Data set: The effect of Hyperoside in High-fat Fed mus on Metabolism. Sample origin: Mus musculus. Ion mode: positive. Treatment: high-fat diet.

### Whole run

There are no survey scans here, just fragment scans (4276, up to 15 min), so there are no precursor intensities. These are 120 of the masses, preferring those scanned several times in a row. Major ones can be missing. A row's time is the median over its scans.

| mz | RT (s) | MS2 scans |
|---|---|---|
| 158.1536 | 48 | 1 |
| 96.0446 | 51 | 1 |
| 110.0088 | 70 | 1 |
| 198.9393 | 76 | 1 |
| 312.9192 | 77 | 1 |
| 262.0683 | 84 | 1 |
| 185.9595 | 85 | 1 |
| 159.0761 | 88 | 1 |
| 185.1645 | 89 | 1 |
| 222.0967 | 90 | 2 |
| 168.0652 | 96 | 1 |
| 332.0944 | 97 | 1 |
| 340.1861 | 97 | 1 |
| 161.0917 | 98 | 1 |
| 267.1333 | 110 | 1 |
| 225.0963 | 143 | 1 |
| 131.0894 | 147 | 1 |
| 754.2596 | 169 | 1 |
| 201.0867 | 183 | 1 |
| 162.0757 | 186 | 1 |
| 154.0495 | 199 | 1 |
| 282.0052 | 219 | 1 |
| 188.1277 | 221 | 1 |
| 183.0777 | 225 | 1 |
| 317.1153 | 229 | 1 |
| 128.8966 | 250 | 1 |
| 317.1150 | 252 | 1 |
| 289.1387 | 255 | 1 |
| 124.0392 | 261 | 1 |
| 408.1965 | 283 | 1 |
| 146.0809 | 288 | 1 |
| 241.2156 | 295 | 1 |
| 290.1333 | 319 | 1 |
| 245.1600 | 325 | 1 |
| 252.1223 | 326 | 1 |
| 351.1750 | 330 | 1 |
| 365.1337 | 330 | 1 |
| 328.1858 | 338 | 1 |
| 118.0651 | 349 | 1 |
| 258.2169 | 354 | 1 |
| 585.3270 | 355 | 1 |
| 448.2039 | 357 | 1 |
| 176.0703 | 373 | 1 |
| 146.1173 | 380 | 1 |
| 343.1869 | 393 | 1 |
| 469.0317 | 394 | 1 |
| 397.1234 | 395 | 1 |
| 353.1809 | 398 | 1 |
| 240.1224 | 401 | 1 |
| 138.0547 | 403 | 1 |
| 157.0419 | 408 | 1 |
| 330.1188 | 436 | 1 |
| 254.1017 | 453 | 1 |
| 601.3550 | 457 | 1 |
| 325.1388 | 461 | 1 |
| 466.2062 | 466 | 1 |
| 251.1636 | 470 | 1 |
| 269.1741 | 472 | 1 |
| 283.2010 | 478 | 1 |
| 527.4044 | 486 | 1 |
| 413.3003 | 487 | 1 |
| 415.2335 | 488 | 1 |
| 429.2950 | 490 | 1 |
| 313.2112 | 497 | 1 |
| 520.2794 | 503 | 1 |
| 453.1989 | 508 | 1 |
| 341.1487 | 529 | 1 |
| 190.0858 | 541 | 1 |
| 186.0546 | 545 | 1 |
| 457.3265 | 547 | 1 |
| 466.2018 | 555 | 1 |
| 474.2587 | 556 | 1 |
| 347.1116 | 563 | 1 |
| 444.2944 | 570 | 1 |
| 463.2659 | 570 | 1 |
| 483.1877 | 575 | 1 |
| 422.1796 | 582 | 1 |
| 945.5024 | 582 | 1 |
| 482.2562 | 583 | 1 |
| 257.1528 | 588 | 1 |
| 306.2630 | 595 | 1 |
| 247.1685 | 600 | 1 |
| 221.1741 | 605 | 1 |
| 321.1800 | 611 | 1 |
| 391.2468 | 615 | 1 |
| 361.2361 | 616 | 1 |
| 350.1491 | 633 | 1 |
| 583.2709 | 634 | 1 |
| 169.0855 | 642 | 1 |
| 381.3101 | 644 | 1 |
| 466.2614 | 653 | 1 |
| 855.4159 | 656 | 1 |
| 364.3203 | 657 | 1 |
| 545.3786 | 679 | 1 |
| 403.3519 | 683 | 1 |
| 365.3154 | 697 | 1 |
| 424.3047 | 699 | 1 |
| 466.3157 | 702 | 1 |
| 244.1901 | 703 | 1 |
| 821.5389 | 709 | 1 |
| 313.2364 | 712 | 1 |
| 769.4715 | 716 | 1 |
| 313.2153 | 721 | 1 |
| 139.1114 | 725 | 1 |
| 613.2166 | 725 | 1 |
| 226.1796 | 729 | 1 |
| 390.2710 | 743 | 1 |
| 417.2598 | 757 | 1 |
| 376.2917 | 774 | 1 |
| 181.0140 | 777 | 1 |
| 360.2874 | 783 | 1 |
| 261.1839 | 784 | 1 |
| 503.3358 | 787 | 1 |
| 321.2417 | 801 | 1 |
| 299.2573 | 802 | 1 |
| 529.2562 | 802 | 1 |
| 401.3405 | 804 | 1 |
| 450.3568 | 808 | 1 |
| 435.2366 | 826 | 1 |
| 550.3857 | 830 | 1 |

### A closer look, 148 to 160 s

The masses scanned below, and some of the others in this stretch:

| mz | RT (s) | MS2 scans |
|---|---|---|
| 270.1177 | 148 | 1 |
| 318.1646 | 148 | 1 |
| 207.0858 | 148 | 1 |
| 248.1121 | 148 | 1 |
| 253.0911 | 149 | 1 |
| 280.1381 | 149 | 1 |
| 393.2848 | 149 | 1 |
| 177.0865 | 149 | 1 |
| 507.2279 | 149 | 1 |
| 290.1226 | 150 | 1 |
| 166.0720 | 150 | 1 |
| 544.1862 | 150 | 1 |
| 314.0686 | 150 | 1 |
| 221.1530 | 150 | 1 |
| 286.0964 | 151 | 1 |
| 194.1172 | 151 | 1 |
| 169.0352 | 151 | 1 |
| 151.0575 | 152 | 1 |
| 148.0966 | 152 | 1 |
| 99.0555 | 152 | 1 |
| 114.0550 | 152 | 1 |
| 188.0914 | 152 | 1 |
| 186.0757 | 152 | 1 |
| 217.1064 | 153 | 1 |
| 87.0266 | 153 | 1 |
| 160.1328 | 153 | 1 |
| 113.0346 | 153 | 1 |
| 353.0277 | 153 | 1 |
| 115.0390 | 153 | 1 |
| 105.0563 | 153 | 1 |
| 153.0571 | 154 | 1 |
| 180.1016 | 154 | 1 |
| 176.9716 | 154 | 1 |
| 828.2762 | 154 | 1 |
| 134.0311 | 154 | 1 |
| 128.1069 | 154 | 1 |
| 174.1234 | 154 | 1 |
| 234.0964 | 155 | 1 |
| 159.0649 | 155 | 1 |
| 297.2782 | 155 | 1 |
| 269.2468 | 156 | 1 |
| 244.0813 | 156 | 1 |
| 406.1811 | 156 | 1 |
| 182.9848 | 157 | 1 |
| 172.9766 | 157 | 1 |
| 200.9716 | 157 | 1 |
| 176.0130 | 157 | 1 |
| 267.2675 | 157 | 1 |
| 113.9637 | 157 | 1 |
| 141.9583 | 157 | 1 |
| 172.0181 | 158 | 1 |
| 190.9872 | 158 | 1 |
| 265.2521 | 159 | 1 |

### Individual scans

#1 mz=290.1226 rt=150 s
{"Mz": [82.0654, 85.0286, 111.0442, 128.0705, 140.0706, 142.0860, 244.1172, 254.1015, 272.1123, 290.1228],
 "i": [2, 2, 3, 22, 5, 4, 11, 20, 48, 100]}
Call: The ion is C12H20NO7+.
Peak formulas, by exact mass: m/z 290.1228 C12H20NO7+ precursor; m/z 272.1123 C12H18NO6+ loss of H2O; m/z 254.1015 C12H16NO5+ loss of 2 H2O; m/z 244.1172 C11H18NO5+ loss of CH2O2; m/z 142.0860 C7H12NO2+; m/z 140.0706 C7H10NO2+; m/z 128.0705 C6H10NO2+; m/z 111.0442 C6H7O2+; m/z 85.0286 C4H5O2+; m/z 82.0654 C5H8N+

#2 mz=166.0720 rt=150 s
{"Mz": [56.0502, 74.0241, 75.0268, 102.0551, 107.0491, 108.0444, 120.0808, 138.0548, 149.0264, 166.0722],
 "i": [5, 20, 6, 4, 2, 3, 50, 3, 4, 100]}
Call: Tentative composition C6H8N5O+. This spectrum alone may not be enough to confirm it.

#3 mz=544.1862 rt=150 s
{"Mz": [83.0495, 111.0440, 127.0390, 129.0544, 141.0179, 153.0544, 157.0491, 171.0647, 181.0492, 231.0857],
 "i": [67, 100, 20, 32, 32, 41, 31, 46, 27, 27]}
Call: Ion C20H34NO16+, likely [M+NH4]+ of C20H30O16; structure open.
Peak formulas, by exact mass: m/z 231.0857 C10H15O6+; m/z 181.0492 C9H9O4+; m/z 171.0647 C8H11O4+; m/z 157.0491 C7H9O4+; m/z 153.0544 C8H9O3+; m/z 141.0179 C6H5O4+; m/z 129.0544 C6H9O3+; m/z 127.0390 C6H7O3+; m/z 111.0440 C6H7O2+; m/z 83.0495 C5H7O+

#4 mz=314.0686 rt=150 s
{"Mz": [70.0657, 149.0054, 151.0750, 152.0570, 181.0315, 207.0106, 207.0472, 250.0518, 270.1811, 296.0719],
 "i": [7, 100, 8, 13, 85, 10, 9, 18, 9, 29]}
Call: Tentative composition C13H16NO6S+.
Peak formulas, by exact mass: m/z 207.0472 C11H11O2S+; m/z 207.0106 C10H7O3S+; m/z 181.0315 C9H9O2S+; m/z 151.0750 C9H11O2+; m/z 149.0054 C8H5OS+; m/z 70.0657 C4H8N+

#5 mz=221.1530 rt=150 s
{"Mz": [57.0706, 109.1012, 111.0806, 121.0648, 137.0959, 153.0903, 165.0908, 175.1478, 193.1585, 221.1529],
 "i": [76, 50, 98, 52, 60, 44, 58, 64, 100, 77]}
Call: The ion is C14H21O2+.
Peak formulas, by exact mass: m/z 221.1529 C14H21O2+ precursor; m/z 193.1585 C13H21O+ loss of CO; m/z 175.1478 C13H19+ loss of CH2O2; m/z 165.0908 C10H13O2+ loss of C4H8; m/z 153.0903 C9H13O2+ loss of C5H8; m/z 137.0959 C9H13O+ loss of C5H8O; m/z 121.0648 C8H9O+; m/z 111.0806 C7H11O+; m/z 109.1012 C8H13+; m/z 57.0706 C4H9+

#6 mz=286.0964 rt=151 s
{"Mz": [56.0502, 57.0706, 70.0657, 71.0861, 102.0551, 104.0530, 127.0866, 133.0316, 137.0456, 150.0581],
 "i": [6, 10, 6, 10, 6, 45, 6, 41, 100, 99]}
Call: Tentative formulas, best first: C10H16N5O3S+, score 0.37. Low-mass fragments fit 137.0456 C5H5N4O+, 127.0866 C6H11N2O+, 102.0551 C4H8NO2+.

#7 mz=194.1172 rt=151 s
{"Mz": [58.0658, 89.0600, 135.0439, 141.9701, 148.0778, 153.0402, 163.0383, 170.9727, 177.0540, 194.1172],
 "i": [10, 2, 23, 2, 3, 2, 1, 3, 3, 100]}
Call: Tentative composition C11H16NO2+. This spectrum alone may not be enough to confirm it.
Possible structures for C11H15NO2 [M+H]+ (probability): Butyl 4-aminobenzoate, CCCCOC(=O)c1ccc(N)cc1: 0.14; pentyl pyridine-4-carboxylate, CCCCCOC(=O)c1ccncc1: 0.03; none of these: 0.83
Peak formulas, by exact mass: m/z 194.1172 C11H16NO2+ precursor; m/z 135.0439 C8H7O2+ loss of C3H9N; m/z 58.0658 C3H8N+

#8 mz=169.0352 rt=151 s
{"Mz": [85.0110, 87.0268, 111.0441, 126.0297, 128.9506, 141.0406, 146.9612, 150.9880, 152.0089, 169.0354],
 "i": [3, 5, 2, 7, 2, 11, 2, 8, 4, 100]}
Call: [M+H]+ of C5H4N4O3; best candidate, uncertain: Uric acid, O=c1[nH]c(=O)c2[nH]c(O)nc2[nH]1.

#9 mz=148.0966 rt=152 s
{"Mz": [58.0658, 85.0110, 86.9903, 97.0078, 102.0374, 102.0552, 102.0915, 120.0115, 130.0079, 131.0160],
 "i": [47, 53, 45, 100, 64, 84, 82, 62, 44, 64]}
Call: Tentative composition C6H14NO3+. This spectrum alone may not be enough to confirm it.

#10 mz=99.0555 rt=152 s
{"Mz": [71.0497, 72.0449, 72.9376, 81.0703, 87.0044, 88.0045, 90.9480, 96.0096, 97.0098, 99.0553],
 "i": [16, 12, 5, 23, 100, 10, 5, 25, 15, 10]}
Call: Losses from the precursor: HCN to 72.0449.

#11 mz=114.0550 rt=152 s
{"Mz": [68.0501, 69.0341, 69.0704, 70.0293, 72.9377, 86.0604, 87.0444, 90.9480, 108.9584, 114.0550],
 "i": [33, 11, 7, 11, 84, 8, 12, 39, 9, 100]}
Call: Ion C5H8NO2+, likely [M+H]+ of C5H7NO2; structure open.

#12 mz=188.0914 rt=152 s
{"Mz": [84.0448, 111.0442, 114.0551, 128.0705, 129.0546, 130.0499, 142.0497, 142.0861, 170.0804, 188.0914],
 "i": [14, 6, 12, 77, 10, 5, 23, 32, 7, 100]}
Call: The ion is C8H14NO4+.
Peak formulas, by exact mass: m/z 188.0914 C8H14NO4+ precursor; m/z 170.0804 C8H12NO3+ loss of H2O; m/z 142.0861 C7H12NO2+ loss of CH2O2; m/z 142.0497 C6H8NO3+ loss of C2H6O; m/z 130.0499 C5H8NO3+ loss of C3H6O; m/z 129.0546 C6H9O3+ loss of C2H5NO; m/z 128.0705 C6H10NO2+ loss of C2H4O2; m/z 114.0551 C5H8NO2+ loss of C3H6O2; m/z 111.0442 C6H7O2+ loss of C2H7NO2; m/z 84.0448 C4H6NO+

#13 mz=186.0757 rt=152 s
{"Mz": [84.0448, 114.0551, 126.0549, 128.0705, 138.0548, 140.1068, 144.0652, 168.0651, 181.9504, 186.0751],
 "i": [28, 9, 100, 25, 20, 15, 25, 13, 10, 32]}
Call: The ion is C8H12NO4+.
Peak formulas, by exact mass: m/z 186.0751 C8H12NO4+ precursor; m/z 168.0651 C8H10NO3+ loss of H2O; m/z 144.0652 C6H10NO3+ loss of C2H2O; m/z 138.0548 C7H8NO2+ loss of CH4O2; m/z 128.0705 C6H10NO2+ loss of C2H2O2; m/z 126.0549 C6H8NO2+ loss of C2H4O2; m/z 114.0551 C5H8NO2+ loss of C3H4O2; m/z 84.0448 C4H6NO+

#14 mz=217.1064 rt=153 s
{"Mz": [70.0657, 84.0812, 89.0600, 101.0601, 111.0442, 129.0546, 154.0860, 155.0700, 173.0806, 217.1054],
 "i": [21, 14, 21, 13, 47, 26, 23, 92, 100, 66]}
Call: Low-mass fragments fit 173.0806 C8H13O4+, 155.0700 C8H11O3+, 154.0860 C8H12NO2+, 129.0546 C6H9O3+, 111.0442 C6H7O2+, 101.0601 C5H9O2+, 89.0600 C4H9O2+, 84.0812 C5H10N+. Possible markers: 89.0600 (polyethylene glycol unit).

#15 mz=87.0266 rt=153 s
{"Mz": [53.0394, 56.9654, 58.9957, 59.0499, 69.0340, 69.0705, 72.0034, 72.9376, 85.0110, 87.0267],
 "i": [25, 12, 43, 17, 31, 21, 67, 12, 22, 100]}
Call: Losses from the precursor: C2H4 to 58.9957, H2S to 53.0394.

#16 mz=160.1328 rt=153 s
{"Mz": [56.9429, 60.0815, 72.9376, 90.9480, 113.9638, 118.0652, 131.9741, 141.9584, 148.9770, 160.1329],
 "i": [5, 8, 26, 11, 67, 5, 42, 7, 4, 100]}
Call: Tentative composition C8H18NO2+. Some main peaks are unassigned, so the spectrum may be mixed.

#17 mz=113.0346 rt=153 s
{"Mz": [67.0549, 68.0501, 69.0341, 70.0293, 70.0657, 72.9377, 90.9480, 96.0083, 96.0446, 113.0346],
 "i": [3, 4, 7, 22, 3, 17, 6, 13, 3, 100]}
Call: Ion C4H5N2O2+, likely [M+H]+ of C4H4N2O2; structure open.

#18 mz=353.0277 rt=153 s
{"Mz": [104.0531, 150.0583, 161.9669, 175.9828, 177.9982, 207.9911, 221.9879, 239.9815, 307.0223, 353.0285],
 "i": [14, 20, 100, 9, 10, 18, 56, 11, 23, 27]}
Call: Tentative formulas, best first: C10H13N2O10S+, score 0.60. Top candidate: [M+H]+ of C10H12N2O10S. Under C10H13N2O10S+: assigned ions: 307.0223 C9H11N2O8S+, 239.9815 C5H6NO8S+, 221.9879 C5H4NO9+, 207.9911 C5H6NO6S+, 177.9982 C4H4NO7+, 175.9828 C4H2NO7+, 161.9669 C3NO7+, 104.0531 C4H10NS+. Losses from the precursor: CH2O2 to 307.0223.

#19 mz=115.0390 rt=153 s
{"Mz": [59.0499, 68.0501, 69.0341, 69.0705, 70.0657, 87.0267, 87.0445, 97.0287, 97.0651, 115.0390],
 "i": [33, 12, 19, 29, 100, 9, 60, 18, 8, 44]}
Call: Losses from the precursor: H2O to 97.0287, CO to 87.0445, CH2O2 to 69.0341. Low-mass fragments fit 97.0287 C5H5O2+, 87.0445 C4H7O2+.

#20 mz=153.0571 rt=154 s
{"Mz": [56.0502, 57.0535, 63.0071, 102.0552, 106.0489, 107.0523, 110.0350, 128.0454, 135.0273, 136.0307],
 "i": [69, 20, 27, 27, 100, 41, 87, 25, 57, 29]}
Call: Losses from the precursor: NH3 to 136.0307.

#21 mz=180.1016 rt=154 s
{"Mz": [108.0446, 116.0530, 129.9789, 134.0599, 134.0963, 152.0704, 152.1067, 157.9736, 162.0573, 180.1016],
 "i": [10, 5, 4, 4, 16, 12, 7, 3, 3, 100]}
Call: Ion C10H14NO2+, likely [M+H]+ of C10H13NO2; structure open.
Peak formulas, by exact mass: m/z 180.1016 C10H14NO2+ precursor; m/z 152.1067 C9H14NO+ loss of CO; m/z 152.0704 C8H10NO2+ loss of C2H4; m/z 134.0963 C9H12N+ loss of CH2O2; m/z 134.0599 C8H8NO+ loss of C2H6O; m/z 108.0446 C6H6NO+ loss of C4H8O

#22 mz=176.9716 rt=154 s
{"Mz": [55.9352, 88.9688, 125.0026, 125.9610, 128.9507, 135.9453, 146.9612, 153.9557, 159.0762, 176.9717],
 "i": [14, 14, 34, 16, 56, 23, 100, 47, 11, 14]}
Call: Reads as inorganic or metal-containing ion.

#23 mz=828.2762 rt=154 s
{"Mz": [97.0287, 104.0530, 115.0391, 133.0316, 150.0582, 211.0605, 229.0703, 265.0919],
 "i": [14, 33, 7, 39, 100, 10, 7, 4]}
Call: Low-mass fragments fit 115.0391 C5H7O3+, 97.0287 C5H5O2+.

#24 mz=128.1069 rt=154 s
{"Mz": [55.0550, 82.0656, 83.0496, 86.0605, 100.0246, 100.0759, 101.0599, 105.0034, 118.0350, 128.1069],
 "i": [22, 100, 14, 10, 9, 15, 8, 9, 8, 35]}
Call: The ion is C7H14NO+.
Possible structures for C7H15NO2 [M+H-H2O]+ (probability): 2-Aminoheptanoic acid, CCCCCC(N)C(=O)O: 0.07; 2-amino-4-methylhexanoic acid, CCC(C)CC(N)C(=O)O: 0.03; none of these: 0.90
Peak formulas, by exact mass: m/z 128.1069 C7H14NO+ precursor; m/z 100.0759 C5H10NO+ loss of C2H4; m/z 86.0605 C4H8NO+ loss of C3H6; m/z 83.0496 C5H7O+ loss of C2H7N; m/z 82.0656 C5H8N+ loss of C2H6O; m/z 55.0550 C4H7+ loss of C3H7NO

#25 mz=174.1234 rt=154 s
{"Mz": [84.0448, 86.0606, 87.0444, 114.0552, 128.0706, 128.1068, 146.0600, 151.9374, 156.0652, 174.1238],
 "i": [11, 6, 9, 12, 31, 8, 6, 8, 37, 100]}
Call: Tentative composition C7H16N3O2+. This spectrum alone may not be enough to confirm it.
Possible structures for C7H15N3O2 [M+H]+ (probability): CN=C(NC)NCCCC(=O)O (in silico): 0.16; none of these: 0.84
Peak formulas, by exact mass: m/z 174.1238 C7H16N3O2+ precursor; m/z 128.0706 C6H10NO2+ loss of CH6N2; m/z 114.0552 C5H8NO2+ loss of C2H8N2; m/z 87.0444 C4H7O2+ loss of C3H9N3; m/z 86.0606 C4H8NO+ loss of C3H8N2O; m/z 84.0448 C4H6NO+ loss of C3H10N2O

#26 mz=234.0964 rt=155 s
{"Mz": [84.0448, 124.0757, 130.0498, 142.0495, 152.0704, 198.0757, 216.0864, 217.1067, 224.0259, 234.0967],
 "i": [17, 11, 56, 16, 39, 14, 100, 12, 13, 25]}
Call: Ion C9H16NO6+, likely [M+H]+ of C9H15NO6; structure open.
Possible structures for C9H15NO6 [M+H]+ (probability): O=C(O)C1CCC(=O)N1CC(O)C(O)CO (in silico): 0.11; O=C(O)C1CC(=O)N(C(CO)(CO)CO)C1: 0.04; none of these: 0.85
Peak formulas, by exact mass: m/z 234.0967 C9H16NO6+ precursor; m/z 216.0864 C9H14NO5+ loss of H2O; m/z 198.0757 C9H12NO4+ loss of 2 H2O; m/z 152.0704 C8H10NO2+; m/z 142.0495 C6H8NO3+ loss of C3H8O3; m/z 130.0498 C5H8NO3+; m/z 124.0757 C7H10NO+; m/z 84.0448 C4H6NO+

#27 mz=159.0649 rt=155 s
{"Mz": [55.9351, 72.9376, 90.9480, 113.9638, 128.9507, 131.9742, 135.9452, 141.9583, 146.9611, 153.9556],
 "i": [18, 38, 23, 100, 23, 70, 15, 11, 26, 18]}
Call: The ion is C7H11O4+. May be an in-source fragment. Some main peaks are unassigned, so the spectrum may be mixed.

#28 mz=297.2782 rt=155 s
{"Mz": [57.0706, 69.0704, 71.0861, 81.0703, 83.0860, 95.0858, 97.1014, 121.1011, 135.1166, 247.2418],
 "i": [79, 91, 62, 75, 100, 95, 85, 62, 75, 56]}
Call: Low-mass fragments fit 97.1014 C7H13+, 95.0858 C7H11+, 83.0860 C6H11+, 81.0703 C6H9+.

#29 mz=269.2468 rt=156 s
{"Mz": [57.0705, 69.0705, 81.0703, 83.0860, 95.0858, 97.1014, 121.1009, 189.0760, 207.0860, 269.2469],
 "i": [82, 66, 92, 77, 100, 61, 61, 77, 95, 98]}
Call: Low-mass fragments fit 97.1014 C7H13+, 95.0858 C7H11+, 81.0703 C6H9+.

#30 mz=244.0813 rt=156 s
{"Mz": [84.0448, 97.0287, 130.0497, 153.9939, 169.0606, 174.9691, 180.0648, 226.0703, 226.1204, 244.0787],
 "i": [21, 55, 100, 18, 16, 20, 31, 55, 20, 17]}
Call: Ion C10H14NO6+, likely [M+H]+ of C10H13NO6; structure open.
Peak formulas, by exact mass: m/z 244.0787 C10H14NO6+ precursor; m/z 226.0703 C10H12NO5+ loss of H2O; m/z 180.0648 C9H10NO3+ loss of CH2O2 + H2O; m/z 130.0497 C5H8NO3+; m/z 97.0287 C5H5O2+; m/z 84.0448 C4H6NO+

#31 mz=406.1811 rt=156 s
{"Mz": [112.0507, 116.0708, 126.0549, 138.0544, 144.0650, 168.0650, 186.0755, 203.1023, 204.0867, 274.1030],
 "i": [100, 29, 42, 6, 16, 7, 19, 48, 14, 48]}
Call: Tentative composition C16H28N3O9+.
Peak formulas, by exact mass: m/z 274.1030 C10H16N3O6+; m/z 204.0867 C8H14NO5+; m/z 203.1023 C8H15N2O4+; m/z 186.0755 C8H12NO4+; m/z 168.0650 C8H10NO3+; m/z 144.0650 C6H10NO3+; m/z 138.0544 C7H8NO2+; m/z 126.0549 C6H8NO2+; m/z 116.0708 C5H10NO2+; m/z 112.0507 C4H6N3O+

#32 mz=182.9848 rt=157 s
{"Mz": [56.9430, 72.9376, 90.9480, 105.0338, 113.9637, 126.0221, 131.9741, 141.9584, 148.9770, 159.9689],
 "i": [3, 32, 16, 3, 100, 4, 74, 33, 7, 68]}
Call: Reads as inorganic or metal-containing ion.

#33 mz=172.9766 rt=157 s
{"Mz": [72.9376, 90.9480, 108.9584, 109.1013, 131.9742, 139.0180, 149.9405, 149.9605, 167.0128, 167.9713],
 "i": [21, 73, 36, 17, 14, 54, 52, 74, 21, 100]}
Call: Reads as inorganic or metal-containing ion.

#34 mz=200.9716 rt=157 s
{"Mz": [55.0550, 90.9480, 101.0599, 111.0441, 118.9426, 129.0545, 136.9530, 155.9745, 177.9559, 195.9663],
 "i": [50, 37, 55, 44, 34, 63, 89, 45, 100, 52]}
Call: Unassigned.

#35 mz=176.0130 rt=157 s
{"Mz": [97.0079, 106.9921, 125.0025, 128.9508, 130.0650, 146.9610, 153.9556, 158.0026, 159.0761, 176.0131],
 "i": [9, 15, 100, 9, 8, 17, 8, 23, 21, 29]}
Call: Losses from the precursor: H2O to 158.0026.

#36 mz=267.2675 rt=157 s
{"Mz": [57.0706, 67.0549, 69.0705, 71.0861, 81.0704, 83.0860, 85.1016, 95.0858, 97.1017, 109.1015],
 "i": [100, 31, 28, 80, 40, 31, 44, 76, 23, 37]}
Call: Low-mass fragments fit 109.1015 C8H13+, 95.0858 C7H11+, 85.1016 C6H13+, 83.0860 C6H11+.

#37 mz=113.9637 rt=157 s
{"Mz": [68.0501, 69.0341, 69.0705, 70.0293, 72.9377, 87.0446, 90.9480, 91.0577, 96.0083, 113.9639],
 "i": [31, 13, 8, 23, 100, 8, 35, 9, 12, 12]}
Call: Likely iron adduct ion: FeC2H4NO+.

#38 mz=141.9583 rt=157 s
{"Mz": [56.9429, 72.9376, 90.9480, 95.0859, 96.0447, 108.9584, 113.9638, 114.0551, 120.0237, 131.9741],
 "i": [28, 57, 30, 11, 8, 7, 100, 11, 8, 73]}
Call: Reads as inorganic or metal-containing ion.

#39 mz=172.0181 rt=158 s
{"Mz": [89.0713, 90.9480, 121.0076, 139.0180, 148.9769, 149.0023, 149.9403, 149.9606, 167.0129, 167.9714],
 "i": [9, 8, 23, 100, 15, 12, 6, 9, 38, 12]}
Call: Likely calcium adduct ion: CaC7H6N3+.

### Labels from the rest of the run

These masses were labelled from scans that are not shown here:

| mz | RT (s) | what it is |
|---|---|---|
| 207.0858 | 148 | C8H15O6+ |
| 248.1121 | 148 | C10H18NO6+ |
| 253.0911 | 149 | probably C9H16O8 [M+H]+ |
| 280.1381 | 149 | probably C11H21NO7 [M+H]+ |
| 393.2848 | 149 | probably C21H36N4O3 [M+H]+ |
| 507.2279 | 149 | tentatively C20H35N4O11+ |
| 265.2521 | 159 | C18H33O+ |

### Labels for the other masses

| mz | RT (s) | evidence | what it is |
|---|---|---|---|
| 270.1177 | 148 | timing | probably [M+NH4]+ of the molecule that gives 253.0911 (C9H16O8) |
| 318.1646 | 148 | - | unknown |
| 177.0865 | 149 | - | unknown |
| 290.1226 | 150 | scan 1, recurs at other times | C12H20NO7+ (perhaps background, or a peak's tail) |
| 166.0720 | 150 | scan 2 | tentatively C6H8N5O+ |
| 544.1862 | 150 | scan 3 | probably C20H30O16 [M+NH4]+ |
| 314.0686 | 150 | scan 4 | tentatively C13H16NO6S+ |
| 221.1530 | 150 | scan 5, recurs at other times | C14H21O2+ (perhaps background, or a peak's tail) |
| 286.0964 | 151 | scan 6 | unknown |
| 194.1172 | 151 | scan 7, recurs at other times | tentatively C11H16NO2+ (perhaps background, or a peak's tail) |
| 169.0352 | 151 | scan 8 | tentatively Uric acid, C5H4N4O3 [M+H]+ |
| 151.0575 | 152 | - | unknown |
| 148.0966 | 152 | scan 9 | tentatively C6H14NO3+ |
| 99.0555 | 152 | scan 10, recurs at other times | unknown (perhaps background, or a peak's tail) |
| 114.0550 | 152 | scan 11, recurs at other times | probably C5H7NO2 [M+H]+ (perhaps background, or a peak's tail) |
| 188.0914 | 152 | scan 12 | C8H14NO4+ |
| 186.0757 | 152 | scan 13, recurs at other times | C8H12NO4+ (perhaps background, or a peak's tail) |
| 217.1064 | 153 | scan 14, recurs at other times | unknown (perhaps background, or a peak's tail) |
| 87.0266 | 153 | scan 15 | unknown |
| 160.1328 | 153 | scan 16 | tentatively C8H18NO2+ (the spectrum may be mixed) |
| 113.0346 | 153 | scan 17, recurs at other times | probably C4H4N2O2 [M+H]+ (perhaps background, or a peak's tail) |
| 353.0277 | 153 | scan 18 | unknown |
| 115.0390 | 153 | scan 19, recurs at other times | unknown (perhaps background, or a peak's tail) |
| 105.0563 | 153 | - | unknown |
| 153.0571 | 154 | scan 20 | unknown |
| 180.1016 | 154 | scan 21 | probably C10H13NO2 [M+H]+ |
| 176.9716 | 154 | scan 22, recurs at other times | probably an inorganic or metal-containing ion (perhaps background, or a peak's tail) |
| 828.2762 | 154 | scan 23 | unknown |
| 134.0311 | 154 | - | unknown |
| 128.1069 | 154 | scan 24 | C7H14NO+ |
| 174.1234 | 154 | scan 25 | tentatively C7H16N3O2+ |
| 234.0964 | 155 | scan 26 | probably C9H15NO6 [M+H]+ |
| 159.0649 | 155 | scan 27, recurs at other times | probably C7H11O4+ (the spectrum may be mixed) (perhaps background, or a peak's tail) |
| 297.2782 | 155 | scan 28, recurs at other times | unknown (perhaps background, or a peak's tail) |
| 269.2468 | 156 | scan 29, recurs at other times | unknown (perhaps background, or a peak's tail) |
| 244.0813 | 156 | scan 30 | probably C10H13NO6 [M+H]+ |
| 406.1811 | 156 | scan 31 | tentatively C16H28N3O9+ |
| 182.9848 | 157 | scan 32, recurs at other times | probably an inorganic or metal-containing ion (perhaps background, or a peak's tail) |
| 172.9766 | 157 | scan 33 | probably an inorganic or metal-containing ion |
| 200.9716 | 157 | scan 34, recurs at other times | unknown (perhaps background, or a peak's tail) |
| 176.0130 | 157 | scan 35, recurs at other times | unknown (perhaps background, or a peak's tail) |
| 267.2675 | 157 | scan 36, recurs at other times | unknown (perhaps background, or a peak's tail) |
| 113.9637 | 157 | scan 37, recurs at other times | probably an iron adduct ion (perhaps background, or a peak's tail) |
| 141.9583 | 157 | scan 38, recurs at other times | probably an inorganic or metal-containing ion (perhaps background, or a peak's tail) |
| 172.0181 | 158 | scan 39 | probably a calcium adduct ion |
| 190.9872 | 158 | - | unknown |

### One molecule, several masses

- At 149 s, 2 masses probably come from one molecule, C9H16O8: 253.0911 [M+H]+ and 270.1177 [M+NH4]+.